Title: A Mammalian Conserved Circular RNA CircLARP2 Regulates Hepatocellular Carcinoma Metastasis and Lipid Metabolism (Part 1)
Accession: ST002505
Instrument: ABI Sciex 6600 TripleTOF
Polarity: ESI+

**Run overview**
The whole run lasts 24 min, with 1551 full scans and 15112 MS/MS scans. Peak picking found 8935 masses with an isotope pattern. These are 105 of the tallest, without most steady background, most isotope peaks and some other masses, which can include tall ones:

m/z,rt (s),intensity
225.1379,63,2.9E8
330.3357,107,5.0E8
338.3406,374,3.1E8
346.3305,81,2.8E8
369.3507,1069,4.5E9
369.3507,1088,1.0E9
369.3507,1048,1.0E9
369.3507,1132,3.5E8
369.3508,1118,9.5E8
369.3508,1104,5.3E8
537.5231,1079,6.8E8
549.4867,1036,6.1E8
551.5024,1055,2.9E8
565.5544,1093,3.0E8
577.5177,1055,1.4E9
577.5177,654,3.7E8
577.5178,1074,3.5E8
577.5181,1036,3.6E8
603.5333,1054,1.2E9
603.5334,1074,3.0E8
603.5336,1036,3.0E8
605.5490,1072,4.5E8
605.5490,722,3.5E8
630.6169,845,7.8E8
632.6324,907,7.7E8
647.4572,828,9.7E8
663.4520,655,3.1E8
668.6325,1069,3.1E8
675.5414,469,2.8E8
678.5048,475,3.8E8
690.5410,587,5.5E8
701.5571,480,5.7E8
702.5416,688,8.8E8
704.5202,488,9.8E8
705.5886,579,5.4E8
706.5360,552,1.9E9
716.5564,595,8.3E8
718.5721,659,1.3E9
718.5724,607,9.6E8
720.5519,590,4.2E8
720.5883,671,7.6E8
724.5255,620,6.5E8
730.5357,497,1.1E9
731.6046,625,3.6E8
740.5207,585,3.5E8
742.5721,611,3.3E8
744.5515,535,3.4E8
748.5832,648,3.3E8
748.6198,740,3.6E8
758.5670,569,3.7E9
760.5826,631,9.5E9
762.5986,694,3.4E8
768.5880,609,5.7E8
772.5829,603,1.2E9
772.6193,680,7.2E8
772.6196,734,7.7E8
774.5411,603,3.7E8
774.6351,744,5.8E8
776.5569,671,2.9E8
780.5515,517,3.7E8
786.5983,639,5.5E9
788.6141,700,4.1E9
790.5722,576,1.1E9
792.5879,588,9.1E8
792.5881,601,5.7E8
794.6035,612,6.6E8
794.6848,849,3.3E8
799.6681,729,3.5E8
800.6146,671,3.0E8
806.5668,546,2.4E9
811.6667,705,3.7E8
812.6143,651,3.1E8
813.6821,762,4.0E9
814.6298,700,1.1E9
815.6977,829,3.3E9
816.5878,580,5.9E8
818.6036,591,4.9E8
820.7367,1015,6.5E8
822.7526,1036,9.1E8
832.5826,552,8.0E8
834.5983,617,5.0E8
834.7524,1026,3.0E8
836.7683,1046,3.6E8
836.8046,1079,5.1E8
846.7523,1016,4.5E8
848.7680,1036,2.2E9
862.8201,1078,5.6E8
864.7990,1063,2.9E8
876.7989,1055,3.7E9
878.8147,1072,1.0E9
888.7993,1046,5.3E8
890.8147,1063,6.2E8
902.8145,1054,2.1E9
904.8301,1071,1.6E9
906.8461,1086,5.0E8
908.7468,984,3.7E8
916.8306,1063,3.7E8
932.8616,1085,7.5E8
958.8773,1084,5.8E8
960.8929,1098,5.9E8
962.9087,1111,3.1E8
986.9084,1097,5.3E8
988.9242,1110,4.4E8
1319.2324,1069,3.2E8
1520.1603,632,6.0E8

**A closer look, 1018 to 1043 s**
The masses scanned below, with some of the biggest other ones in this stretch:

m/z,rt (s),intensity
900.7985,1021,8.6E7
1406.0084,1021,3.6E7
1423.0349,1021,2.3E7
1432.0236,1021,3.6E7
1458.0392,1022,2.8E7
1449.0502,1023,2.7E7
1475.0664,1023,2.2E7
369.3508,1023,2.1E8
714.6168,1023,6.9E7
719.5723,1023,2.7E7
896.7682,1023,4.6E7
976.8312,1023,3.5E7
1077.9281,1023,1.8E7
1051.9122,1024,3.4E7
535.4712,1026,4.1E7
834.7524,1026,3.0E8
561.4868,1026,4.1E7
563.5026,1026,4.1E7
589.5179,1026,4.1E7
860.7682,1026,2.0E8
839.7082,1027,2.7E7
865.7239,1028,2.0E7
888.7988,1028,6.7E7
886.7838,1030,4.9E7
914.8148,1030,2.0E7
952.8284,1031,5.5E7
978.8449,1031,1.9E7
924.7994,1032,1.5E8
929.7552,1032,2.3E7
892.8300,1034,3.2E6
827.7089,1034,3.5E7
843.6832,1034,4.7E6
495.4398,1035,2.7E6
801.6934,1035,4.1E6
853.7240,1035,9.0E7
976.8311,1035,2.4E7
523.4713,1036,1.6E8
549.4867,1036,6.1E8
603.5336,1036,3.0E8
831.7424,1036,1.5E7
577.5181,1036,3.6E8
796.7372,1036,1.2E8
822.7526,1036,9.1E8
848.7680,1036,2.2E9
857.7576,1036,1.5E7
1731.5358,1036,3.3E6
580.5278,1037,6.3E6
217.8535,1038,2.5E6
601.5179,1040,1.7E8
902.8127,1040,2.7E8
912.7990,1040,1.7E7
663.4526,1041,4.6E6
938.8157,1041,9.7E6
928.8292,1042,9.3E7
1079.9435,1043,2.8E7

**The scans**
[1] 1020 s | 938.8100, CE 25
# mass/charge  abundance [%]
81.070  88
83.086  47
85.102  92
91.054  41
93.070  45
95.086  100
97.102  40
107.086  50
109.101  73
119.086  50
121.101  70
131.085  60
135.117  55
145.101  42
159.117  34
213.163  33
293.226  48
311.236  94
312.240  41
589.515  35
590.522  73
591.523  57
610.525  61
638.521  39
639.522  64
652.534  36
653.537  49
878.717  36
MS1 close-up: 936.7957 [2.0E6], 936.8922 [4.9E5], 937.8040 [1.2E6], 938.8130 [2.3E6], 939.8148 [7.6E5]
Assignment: Best ion formula, uncertain: C58H109NNaO6+. This ion alone may not settle the call. Confidence 0.60.
Fragment ions: 653.537 C40H72NNaO4+•; 639.522 C39H70NNaO4+•; 591.523 C37H69NO4+•; 293.226 C22H29+; 213.163 C16H21+; 159.117 C12H15+; 145.101 C11H13+; 135.117 C10H15+; 131.085 C10H11+; 121.101 C9H13+; 119.086 C9H11+; 109.101 C8H13+; 107.086 C8H11+; 97.102 C7H13+; 95.086 C7H11+; 93.070 C7H9+; 91.054 C7H7+; 85.102 C6H13+; 83.086 C6H11+; 81.070 C6H9+

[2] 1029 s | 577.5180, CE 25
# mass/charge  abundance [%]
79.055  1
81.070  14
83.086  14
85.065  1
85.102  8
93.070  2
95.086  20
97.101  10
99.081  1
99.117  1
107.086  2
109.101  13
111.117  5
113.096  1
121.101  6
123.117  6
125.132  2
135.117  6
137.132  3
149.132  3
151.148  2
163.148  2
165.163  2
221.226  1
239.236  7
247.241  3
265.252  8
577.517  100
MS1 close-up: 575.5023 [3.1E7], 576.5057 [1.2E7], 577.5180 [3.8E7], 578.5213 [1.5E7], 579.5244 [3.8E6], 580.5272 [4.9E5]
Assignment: Ion formula C37H69O4+; adduct and structure open. Confidence 1.00. Likely class: Glycerolipids.
Fragment ions: 577.517 C37H69O4+ precursor; 265.252 C18H33O+; 239.236 C16H31O+; 221.226 C16H29+; 165.163 C12H21+; 163.148 C12H19+; 151.148 C11H19+; 149.132 C11H17+; 137.132 C10H17+; 135.117 C10H15+; 125.132 C9H17+; 123.117 C9H15+; 121.101 C9H13+; 113.096 C7H13O+; 111.117 C8H15+; 109.101 C8H13+; 107.086 C8H11+; 99.117 C7H15+; 97.101 C7H13+; 95.086 C7H11+; 93.070 C7H9+; 85.102 C6H13+; 85.065 C5H9O+; 83.086 C6H11+; 81.070 C6H9+; 79.055 C6H7+

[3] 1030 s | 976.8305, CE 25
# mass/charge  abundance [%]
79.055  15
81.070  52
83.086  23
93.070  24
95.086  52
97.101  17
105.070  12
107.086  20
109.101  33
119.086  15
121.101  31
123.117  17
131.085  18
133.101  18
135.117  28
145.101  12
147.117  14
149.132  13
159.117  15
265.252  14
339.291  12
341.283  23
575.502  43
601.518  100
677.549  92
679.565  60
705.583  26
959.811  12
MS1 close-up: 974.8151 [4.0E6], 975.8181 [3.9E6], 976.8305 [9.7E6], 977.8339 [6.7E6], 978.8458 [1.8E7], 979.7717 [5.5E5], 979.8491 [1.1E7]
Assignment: Lipid: TG 60:8 (C63H106O6, [M+NH4]+).
Fragment ions: 705.583 C47H77O4+; 679.565 C45H75O4+; 677.549 C45H73O4+; 601.518 C39H69O4+; 341.283 C24H37O+; 339.291 C24H37N+•; 265.252 C18H33O+; 159.117 C12H15+; 149.132 C11H17+; 147.117 C11H15+; 145.101 C11H13+; 135.117 C10H15+; 133.101 C10H13+; 131.085 C10H11+; 123.117 C9H15+; 121.101 C9H13+; 119.086 C9H11+; 109.101 C8H13+; 107.086 C8H11+; 105.070 C8H9+; 97.101 C7H13+; 95.086 C7H11+; 93.070 C7H9+; 83.086 C6H11+; 81.070 C6H9+; 79.055 C6H7+

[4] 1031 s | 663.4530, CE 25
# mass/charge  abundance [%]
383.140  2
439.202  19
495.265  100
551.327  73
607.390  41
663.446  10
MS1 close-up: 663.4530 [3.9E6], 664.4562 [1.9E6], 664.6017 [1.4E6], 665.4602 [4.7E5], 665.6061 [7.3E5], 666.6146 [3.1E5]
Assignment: [M+H]+, C42H63O4P, CC(C)(C)c1ccc(OP(=O)(Oc2ccc(C(C)(C)C)cc2C(C)(C)C)Oc2ccc(C(C)(C)C)cc2C(C)(C)C)c(C(C)(C)C)c1, Tris(2,4-di-tert-butylphenyl)phosphate [level 2].
Fragment ions: 607.390 C38H56O4P+ (C4H8 lost); 551.327 C34H48O4P+; 495.265 C30H40O4P+; 439.202 C26H32O4P+

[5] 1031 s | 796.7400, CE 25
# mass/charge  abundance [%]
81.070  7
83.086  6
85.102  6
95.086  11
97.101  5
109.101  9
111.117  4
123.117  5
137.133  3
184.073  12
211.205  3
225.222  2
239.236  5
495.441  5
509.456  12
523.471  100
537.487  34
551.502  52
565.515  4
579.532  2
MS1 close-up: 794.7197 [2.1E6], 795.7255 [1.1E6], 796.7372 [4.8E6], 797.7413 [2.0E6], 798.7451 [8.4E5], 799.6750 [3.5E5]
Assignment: Lipid: TG 46:0 (C49H94O6, [M+NH4]+).
Fragment ions: 537.487 C34H65O4+; 523.471 C33H63O4+; 509.456 C32H61O4+; 495.441 C31H59O4+; 239.236 C16H31O+; 123.117 C9H15+; 109.101 C8H13+; 97.101 C7H13+; 95.086 C7H11+; 85.102 C6H13+; 83.086 C6H11+; 81.070 C6H9+

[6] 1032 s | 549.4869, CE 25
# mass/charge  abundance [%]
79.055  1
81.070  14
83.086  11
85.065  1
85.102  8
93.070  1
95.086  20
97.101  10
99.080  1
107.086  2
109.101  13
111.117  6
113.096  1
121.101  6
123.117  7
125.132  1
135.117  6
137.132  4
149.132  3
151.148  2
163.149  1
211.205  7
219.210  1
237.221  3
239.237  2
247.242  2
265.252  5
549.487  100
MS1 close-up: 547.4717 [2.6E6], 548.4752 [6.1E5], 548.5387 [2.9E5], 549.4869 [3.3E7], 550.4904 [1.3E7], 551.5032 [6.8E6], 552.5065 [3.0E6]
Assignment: Ion formula C35H65O4+; adduct and structure open. Confidence 1.00. Likely class: Glycerolipids.
Fragment ions: 549.487 C35H65O4+ precursor; 265.252 C18H33O+; 247.242 C18H31+; 239.237 C16H31O+; 237.221 C16H29O+; 219.210 C16H27+; 211.205 C14H27O+; 163.149 C12H19+; 151.148 C11H19+; 149.132 C11H17+; 137.132 C10H17+; 135.117 C10H15+; 125.132 C9H17+; 123.117 C9H15+; 121.101 C9H13+; 113.096 C7H13O+; 111.117 C8H15+; 109.101 C8H13+; 107.086 C8H11+; 99.080 C6H11O+; 97.101 C7H13+; 95.086 C7H11+; 93.070 C7H9+; 85.102 C6H13+; 85.065 C5H9O+; 83.086 C6H11+; 81.070 C6H9+; 79.055 C6H7+

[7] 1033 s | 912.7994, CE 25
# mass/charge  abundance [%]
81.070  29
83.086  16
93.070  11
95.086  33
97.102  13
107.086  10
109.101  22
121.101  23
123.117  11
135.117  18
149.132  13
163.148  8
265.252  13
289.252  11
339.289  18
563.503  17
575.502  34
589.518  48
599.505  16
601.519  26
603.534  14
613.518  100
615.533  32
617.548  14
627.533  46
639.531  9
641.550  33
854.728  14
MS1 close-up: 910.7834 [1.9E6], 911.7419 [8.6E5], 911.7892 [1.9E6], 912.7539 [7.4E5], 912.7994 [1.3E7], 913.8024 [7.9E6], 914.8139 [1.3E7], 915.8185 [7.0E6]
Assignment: Lipid: TG 55:5 (C58H102O6, [M+NH4]+).
Fragment ions: 641.550 C42H73O4+; 615.533 C40H71O4+; 613.518 C40H69O4+; 603.534 C39H71O4+; 601.519 C39H69O4+; 599.505 C39H67O4+; 589.518 C38H69O4+; 575.502 C37H67O4+; 563.503 C36H67O4+; 339.289 C21H39O3+; 289.252 C20H33O+; 265.252 C18H33O+; 163.148 C12H19+; 149.132 C11H17+; 135.117 C10H15+; 123.117 C9H15+; 121.101 C9H13+; 109.101 C8H13+; 107.086 C8H11+; 97.102 C7H13+; 95.086 C7H11+; 93.070 C7H9+; 83.086 C6H11+; 81.070 C6H9+

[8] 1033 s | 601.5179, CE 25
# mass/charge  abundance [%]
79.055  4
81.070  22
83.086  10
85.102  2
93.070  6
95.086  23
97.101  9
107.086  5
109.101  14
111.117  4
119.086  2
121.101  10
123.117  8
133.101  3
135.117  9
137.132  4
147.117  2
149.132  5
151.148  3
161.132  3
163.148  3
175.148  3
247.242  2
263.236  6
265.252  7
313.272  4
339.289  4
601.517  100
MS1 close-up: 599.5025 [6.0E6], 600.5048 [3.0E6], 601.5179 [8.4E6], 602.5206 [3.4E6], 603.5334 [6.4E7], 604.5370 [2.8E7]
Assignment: Ion formula C39H69O4+; adduct and structure open. Confidence 1.00. Likely class: Glycerolipids.
Fragment ions: 601.517 C39H69O4+ precursor; 339.289 C21H39O3+; 265.252 C18H33O+; 263.236 C18H31O+; 247.242 C18H31+; 175.148 C13H19+; 163.148 C12H19+; 151.148 C11H19+; 149.132 C11H17+; 147.117 C11H15+; 137.132 C10H17+; 135.117 C10H15+; 133.101 C10H13+; 123.117 C9H15+; 121.101 C9H13+; 119.086 C9H11+; 111.117 C8H15+; 109.101 C8H13+; 107.086 C8H11+; 97.101 C7H13+; 95.086 C7H11+; 93.070 C7H9+; 85.102 C6H13+; 83.086 C6H11+; 81.070 C6H9+; 79.055 C6H7+

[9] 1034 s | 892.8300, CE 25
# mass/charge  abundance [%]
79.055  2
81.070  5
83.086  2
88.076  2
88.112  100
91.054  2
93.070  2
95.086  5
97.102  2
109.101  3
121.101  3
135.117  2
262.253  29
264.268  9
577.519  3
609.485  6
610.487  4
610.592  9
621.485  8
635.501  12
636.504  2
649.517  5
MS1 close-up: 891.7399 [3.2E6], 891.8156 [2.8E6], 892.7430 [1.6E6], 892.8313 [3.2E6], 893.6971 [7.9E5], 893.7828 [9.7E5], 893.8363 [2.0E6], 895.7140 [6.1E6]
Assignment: Best ion formula, uncertain: C56H110NO6+. Confidence 0.90. Likely class: Glycerolipids.
Fragment ions: 264.268 C18H34N+; 262.253 C18H32N+; 95.086 C7H11+; 81.070 C6H9+

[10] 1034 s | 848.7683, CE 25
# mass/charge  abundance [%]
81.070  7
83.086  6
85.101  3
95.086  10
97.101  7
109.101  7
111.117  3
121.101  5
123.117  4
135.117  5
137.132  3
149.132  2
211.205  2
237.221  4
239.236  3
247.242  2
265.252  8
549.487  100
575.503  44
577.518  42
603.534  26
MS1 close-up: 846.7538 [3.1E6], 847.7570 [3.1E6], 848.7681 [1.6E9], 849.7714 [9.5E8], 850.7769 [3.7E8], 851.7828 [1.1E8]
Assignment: Lipid: TG 50:2 (C53H98O6, [M+NH4]+).
Fragment ions: 603.534 C39H71O4+; 577.518 C37H69O4+; 575.503 C37H67O4+; 549.487 C35H65O4+; 265.252 C18H33O+; 135.117 C10H15+; 123.117 C9H15+; 121.101 C9H13+; 109.101 C8H13+; 97.101 C7H13+; 95.086 C7H11+; 83.086 C6H11+; 81.070 C6H9+

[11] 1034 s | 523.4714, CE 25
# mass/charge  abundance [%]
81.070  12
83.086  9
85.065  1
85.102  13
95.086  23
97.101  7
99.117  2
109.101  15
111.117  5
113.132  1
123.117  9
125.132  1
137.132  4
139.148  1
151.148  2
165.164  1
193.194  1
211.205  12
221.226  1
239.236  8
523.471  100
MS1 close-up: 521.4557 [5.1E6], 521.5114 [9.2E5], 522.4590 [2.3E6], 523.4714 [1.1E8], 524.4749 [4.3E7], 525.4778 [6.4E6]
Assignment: Comes out with scan 5, whose fragments include this mass, so it may be a piece formed before the scan. Going by this scan only: Best ion formula, uncertain: C33H63O4+. Confidence 0.66.
Fragment ions: 523.471 C33H63O4+ precursor; 239.236 C16H31O+; 211.205 C14H27O+; 151.148 C11H19+; 137.132 C10H17+; 125.132 C9H17+; 123.117 C9H15+; 111.117 C8H15+; 109.101 C8H13+; 99.117 C7H15+; 97.101 C7H13+; 95.086 C7H11+; 85.102 C6H13+; 83.086 C6H11+; 81.070 C6H9+

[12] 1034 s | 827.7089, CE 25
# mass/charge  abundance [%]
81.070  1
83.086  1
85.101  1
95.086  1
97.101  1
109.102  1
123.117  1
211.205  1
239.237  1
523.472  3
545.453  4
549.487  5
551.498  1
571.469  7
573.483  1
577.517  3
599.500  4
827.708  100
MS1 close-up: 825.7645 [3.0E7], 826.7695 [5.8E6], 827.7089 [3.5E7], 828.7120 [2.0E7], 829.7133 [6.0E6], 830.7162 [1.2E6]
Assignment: Ion C51H96NaO6+, likely [M+Na]+ of C51H96O6; structure open. Confidence 0.98. Likely class: Glycerolipids.
Fragment ions: 827.708 C51H96NaO6+ precursor; 599.500 C37H68NaO4+; 577.517 C35H70NaO4+; 571.469 C35H64NaO4+; 545.453 C33H62NaO4+; 239.237 C16H31O+; 123.117 C9H15+; 109.102 C8H13+; 97.101 C7H13+; 95.086 C7H11+; 85.101 C6H13+; 83.086 C6H11+; 81.070 C6H9+

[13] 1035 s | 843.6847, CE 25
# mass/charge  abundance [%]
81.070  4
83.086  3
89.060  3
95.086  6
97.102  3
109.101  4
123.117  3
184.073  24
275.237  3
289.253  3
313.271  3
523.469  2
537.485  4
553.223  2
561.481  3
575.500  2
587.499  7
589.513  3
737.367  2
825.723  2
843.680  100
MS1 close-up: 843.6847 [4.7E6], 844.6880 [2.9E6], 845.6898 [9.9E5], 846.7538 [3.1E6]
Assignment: Comes out with scan 12, and the two masses fit one molecule, C51H96O6, as [M+Na]+ there and [M+K]+ here. From this scan alone: Low-mass fragments fit 123.117 C9H15+, 109.101 C8H13+, 97.102 C7H13+, 95.086 C7H11+, 89.060 C4H9O2+, 83.086 C6H11+, 81.070 C6H9+.

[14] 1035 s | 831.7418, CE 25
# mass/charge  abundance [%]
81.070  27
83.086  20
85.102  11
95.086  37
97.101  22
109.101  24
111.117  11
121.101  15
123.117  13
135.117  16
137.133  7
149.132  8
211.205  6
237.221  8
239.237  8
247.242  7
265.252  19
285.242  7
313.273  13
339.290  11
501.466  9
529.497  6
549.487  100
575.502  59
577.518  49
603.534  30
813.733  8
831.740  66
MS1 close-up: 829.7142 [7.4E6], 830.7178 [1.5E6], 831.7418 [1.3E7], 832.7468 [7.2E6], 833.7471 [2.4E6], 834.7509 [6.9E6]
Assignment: Comes out with scan 10, and the two masses fit one molecule, C53H98O6, as [M+NH4]+ there and [M+H]+ here. So this ion is probably C53H99O6+.
Fragment ions: 831.740 C53H99O6+ precursor; 813.733 C53H97O5+ (H2O lost); 603.534 C39H71O4+; 577.518 C37H69O4+; 575.502 C37H67O4+; 549.487 C35H65O4+; 529.497 C36H65O2+; 501.466 C34H61O2+; 339.290 C21H39O3+; 313.273 C19H37O3+; 285.242 C17H33O3+; 265.252 C18H33O+; 247.242 C18H31+; 239.237 C16H31O+; 237.221 C16H29O+; 149.132 C11H17+; 137.133 C10H17+; 135.117 C10H15+; 123.117 C9H15+; 121.101 C9H13+; 111.117 C8H15+; 109.101 C8H13+; 97.101 C7H13+; 95.086 C7H11+; 85.102 C6H13+; 83.086 C6H11+; 81.070 C6H9+

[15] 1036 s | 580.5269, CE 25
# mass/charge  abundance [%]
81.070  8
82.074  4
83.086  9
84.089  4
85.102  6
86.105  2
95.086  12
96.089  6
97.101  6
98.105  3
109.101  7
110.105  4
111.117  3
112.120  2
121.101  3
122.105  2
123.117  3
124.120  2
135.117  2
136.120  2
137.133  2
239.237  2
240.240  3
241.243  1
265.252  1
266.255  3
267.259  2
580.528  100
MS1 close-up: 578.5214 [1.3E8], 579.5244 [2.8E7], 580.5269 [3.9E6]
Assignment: Best ion formula, uncertain: C36H70NO4+. This ion alone may not settle the call. Confidence 0.84.
Fragment ions: 580.528 C36H70NO4+ precursor; 265.252 C18H33O+; 239.237 C16H31O+; 137.133 C10H17+; 135.117 C10H15+; 123.117 C9H15+; 121.101 C9H13+; 111.117 C8H15+; 109.101 C8H13+; 97.101 C7H13+; 95.086 C7H11+; 85.102 C6H13+; 83.086 C6H11+; 81.070 C6H9+

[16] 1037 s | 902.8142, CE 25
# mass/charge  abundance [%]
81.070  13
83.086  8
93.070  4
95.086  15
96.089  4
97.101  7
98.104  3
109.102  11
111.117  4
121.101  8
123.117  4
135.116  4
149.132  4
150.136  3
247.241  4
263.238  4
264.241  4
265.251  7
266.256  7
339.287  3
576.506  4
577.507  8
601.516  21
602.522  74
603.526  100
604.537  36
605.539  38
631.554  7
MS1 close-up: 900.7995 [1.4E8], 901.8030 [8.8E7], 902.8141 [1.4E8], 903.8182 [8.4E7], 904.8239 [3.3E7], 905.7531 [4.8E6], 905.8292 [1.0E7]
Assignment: The ion is best explained as C57H108NO6+.
Fragment ions: 605.539 C38H71NO4+•; 121.101 C9H13+; 109.102 C8H13+; 97.101 C7H13+; 95.086 C7H11+; 93.070 C7H9+; 83.086 C6H11+; 81.070 C6H9+

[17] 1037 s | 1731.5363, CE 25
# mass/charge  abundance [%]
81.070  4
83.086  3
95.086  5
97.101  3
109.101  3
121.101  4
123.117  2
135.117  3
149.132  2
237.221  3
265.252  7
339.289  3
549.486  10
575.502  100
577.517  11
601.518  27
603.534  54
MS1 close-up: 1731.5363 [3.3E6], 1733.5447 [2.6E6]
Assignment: Best ion formula, uncertain: C110H204NO12+. This ion alone may not settle the call. Much of the strong signal is not assigned to this ion.

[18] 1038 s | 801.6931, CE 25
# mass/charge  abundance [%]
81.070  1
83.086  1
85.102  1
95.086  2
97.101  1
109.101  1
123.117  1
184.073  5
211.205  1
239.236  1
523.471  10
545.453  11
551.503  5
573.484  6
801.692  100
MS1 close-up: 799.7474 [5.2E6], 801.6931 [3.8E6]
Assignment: Elutes with scan 5, and the two masses fit one molecule, C49H94O6, as [M+NH4]+ there and [M+Na]+ here. Going by this scan only: Low-mass fragments fit 109.101 C8H13+, 95.086 C7H11+, 85.102 C6H13+, 83.086 C6H11+, 81.070 C6H9+.

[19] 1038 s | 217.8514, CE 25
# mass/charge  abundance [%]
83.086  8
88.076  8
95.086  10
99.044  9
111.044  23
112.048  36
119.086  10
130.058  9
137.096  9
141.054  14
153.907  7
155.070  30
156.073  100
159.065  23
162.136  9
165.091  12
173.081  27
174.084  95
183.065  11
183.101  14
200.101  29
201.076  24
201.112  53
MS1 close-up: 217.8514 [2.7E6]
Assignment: No confident match or formula.

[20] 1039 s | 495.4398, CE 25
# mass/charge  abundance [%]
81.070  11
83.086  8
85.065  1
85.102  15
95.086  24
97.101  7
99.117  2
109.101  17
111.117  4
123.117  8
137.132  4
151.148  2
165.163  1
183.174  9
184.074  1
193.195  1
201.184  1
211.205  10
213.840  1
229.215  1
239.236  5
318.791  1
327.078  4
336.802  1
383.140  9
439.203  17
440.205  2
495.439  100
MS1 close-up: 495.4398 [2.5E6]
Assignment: Best ion formula, uncertain: C31H59O4+. This scan alone may not settle the call. Confidence 0.79.
Fragment ions: 495.439 C31H59O4+ precursor; 239.236 C16H31O+; 211.205 C14H27O+; 193.195 C14H25+; 183.174 C12H23O+; 165.163 C12H21+; 151.148 C11H19+; 137.132 C10H17+; 123.117 C9H15+; 111.117 C8H15+; 109.101 C8H13+; 99.117 C7H15+; 97.101 C7H13+; 95.086 C7H11+; 85.102 C6H13+; 83.086 C6H11+; 81.070 C6H9+

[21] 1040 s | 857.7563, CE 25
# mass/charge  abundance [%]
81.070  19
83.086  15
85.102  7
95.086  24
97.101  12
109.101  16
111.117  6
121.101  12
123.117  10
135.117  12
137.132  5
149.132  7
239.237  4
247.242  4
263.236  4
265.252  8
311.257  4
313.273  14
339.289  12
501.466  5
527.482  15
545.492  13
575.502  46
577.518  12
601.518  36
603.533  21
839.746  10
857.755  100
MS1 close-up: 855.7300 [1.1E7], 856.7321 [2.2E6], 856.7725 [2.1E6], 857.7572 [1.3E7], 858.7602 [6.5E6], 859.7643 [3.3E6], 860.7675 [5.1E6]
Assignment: Low-mass fragments fit 149.132 C11H17+, 137.132 C10H17+, 135.117 C10H15+, 123.117 C9H15+, 121.101 C9H13+, 111.117 C8H15+, 109.101 C8H13+, 97.101 C7H13+, 95.086 C7H11+, 85.102 C6H13+, 83.086 C6H11+, 81.070 C6H9+.

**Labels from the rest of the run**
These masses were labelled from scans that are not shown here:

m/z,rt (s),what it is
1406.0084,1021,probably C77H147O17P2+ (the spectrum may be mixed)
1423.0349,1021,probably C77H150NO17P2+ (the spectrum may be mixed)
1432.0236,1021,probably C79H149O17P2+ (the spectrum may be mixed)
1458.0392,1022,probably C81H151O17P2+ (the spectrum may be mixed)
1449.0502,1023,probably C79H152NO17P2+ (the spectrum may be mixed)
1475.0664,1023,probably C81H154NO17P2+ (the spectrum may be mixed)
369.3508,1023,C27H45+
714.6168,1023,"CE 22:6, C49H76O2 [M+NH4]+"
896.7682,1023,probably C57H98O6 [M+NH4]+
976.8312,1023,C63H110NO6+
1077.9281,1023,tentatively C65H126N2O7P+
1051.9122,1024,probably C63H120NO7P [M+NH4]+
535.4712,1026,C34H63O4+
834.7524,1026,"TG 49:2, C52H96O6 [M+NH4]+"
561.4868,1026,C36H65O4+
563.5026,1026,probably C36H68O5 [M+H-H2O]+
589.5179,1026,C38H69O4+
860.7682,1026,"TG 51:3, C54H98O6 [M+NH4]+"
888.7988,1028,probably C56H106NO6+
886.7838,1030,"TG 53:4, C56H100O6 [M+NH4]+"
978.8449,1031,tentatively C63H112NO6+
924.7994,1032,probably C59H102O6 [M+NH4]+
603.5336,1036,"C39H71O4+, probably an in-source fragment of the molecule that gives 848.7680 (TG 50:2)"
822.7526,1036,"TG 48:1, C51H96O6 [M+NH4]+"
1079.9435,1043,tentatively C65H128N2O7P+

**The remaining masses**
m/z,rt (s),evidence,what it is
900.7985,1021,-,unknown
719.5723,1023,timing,probably [M+Na]+ of the molecule that gives 714.6168 (CE 22:6)
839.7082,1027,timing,probably [M+Na]+ of the molecule that gives 834.7524 (TG 49:2)
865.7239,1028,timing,probably [M+Na]+ of the molecule that gives 860.7682 (TG 51:3)
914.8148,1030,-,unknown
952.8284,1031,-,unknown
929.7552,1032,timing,probably [M+Na]+ of the molecule that gives 924.7994 (C59H102O6)
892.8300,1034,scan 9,tentatively C56H110NO6+
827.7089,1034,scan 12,probably C51H96O6 [M+Na]+
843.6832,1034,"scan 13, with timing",probably [M+K]+ of the molecule that gives 827.7089 (C51H96O6)
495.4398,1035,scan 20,tentatively C31H59O4+
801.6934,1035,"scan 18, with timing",probably [M+Na]+ of the molecule that gives 796.7372 (TG 46:0)
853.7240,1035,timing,probably [M+Na]+ of the molecule that gives 848.7680 (TG 50:2)
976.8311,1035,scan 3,"TG 60:8, C63H106O6 [M+NH4]+"
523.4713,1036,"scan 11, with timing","C33H63O4+, probably an in-source fragment of the molecule that gives 796.7372 (TG 46:0)"
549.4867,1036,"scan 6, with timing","C35H65O4+, probably an in-source fragment of the molecule that gives 848.7680 (TG 50:2)"
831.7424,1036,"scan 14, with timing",probably [M+H]+ of the molecule that gives 848.7680 (TG 50:2)
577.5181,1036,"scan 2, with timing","C37H69O4+, probably an in-source fragment of the molecule that gives 848.7680 (TG 50:2)"
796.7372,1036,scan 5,"TG 46:0, C49H94O6 [M+NH4]+"
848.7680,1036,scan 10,"TG 50:2, C53H98O6 [M+NH4]+"
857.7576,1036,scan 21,unknown
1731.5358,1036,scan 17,tentatively C110H204NO12+ (the spectrum may be mixed)
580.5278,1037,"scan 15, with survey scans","probably an isotope peak of 577.5181, and not the ion that its scan alone suggests"
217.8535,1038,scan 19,unknown
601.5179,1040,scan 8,C39H69O4+
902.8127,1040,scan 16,C57H108NO6+
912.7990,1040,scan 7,"TG 55:5, C58H102O6 [M+NH4]+"
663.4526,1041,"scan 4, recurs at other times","putatively Tris(2,4-di-tert-butylphenyl)phosphate, C42H63O4P [M+H]+, usually a lab contaminant (perhaps background, or a peak's tail)"
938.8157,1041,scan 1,tentatively C58H109NNaO6+
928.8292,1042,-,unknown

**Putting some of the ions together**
- At 1023 s, 2 masses probably come from one molecule, CE 22:6 (C49H76O2): 714.6168 [M+NH4]+ and 719.5723 [M+Na]+.
- At 1026 s, 2 masses probably come from one molecule, TG 49:2 (C52H96O6): 834.7524 [M+NH4]+ and 839.7082 [M+Na]+.
- At 1026 s, 2 masses probably come from one molecule, TG 51:3 (C54H98O6): 860.7682 [M+NH4]+ and 865.7239 [M+Na]+.
- At 1032 s, 2 masses probably come from one molecule, C59H102O6: 924.7994 [M+NH4]+ and 929.7552 [M+Na]+.
- At 1034 s, 2 masses probably come from one molecule, C51H96O6: 827.7089 [M+Na]+ and 843.6832 [M+K]+.
- At 1036 s, 6 masses probably come from one molecule, TG 50:2 (C53H98O6): 848.7680 [M+NH4]+, 831.7424 [M+H]+, 853.7240 [M+Na]+, 549.4867 fragment, 577.5181 fragment and 603.5336 fragment.
- At 1036 s, 3 masses probably come from one molecule, TG 46:0 (C49H94O6): 796.7372 [M+NH4]+, 801.6934 [M+Na]+ and 523.4713 fragment.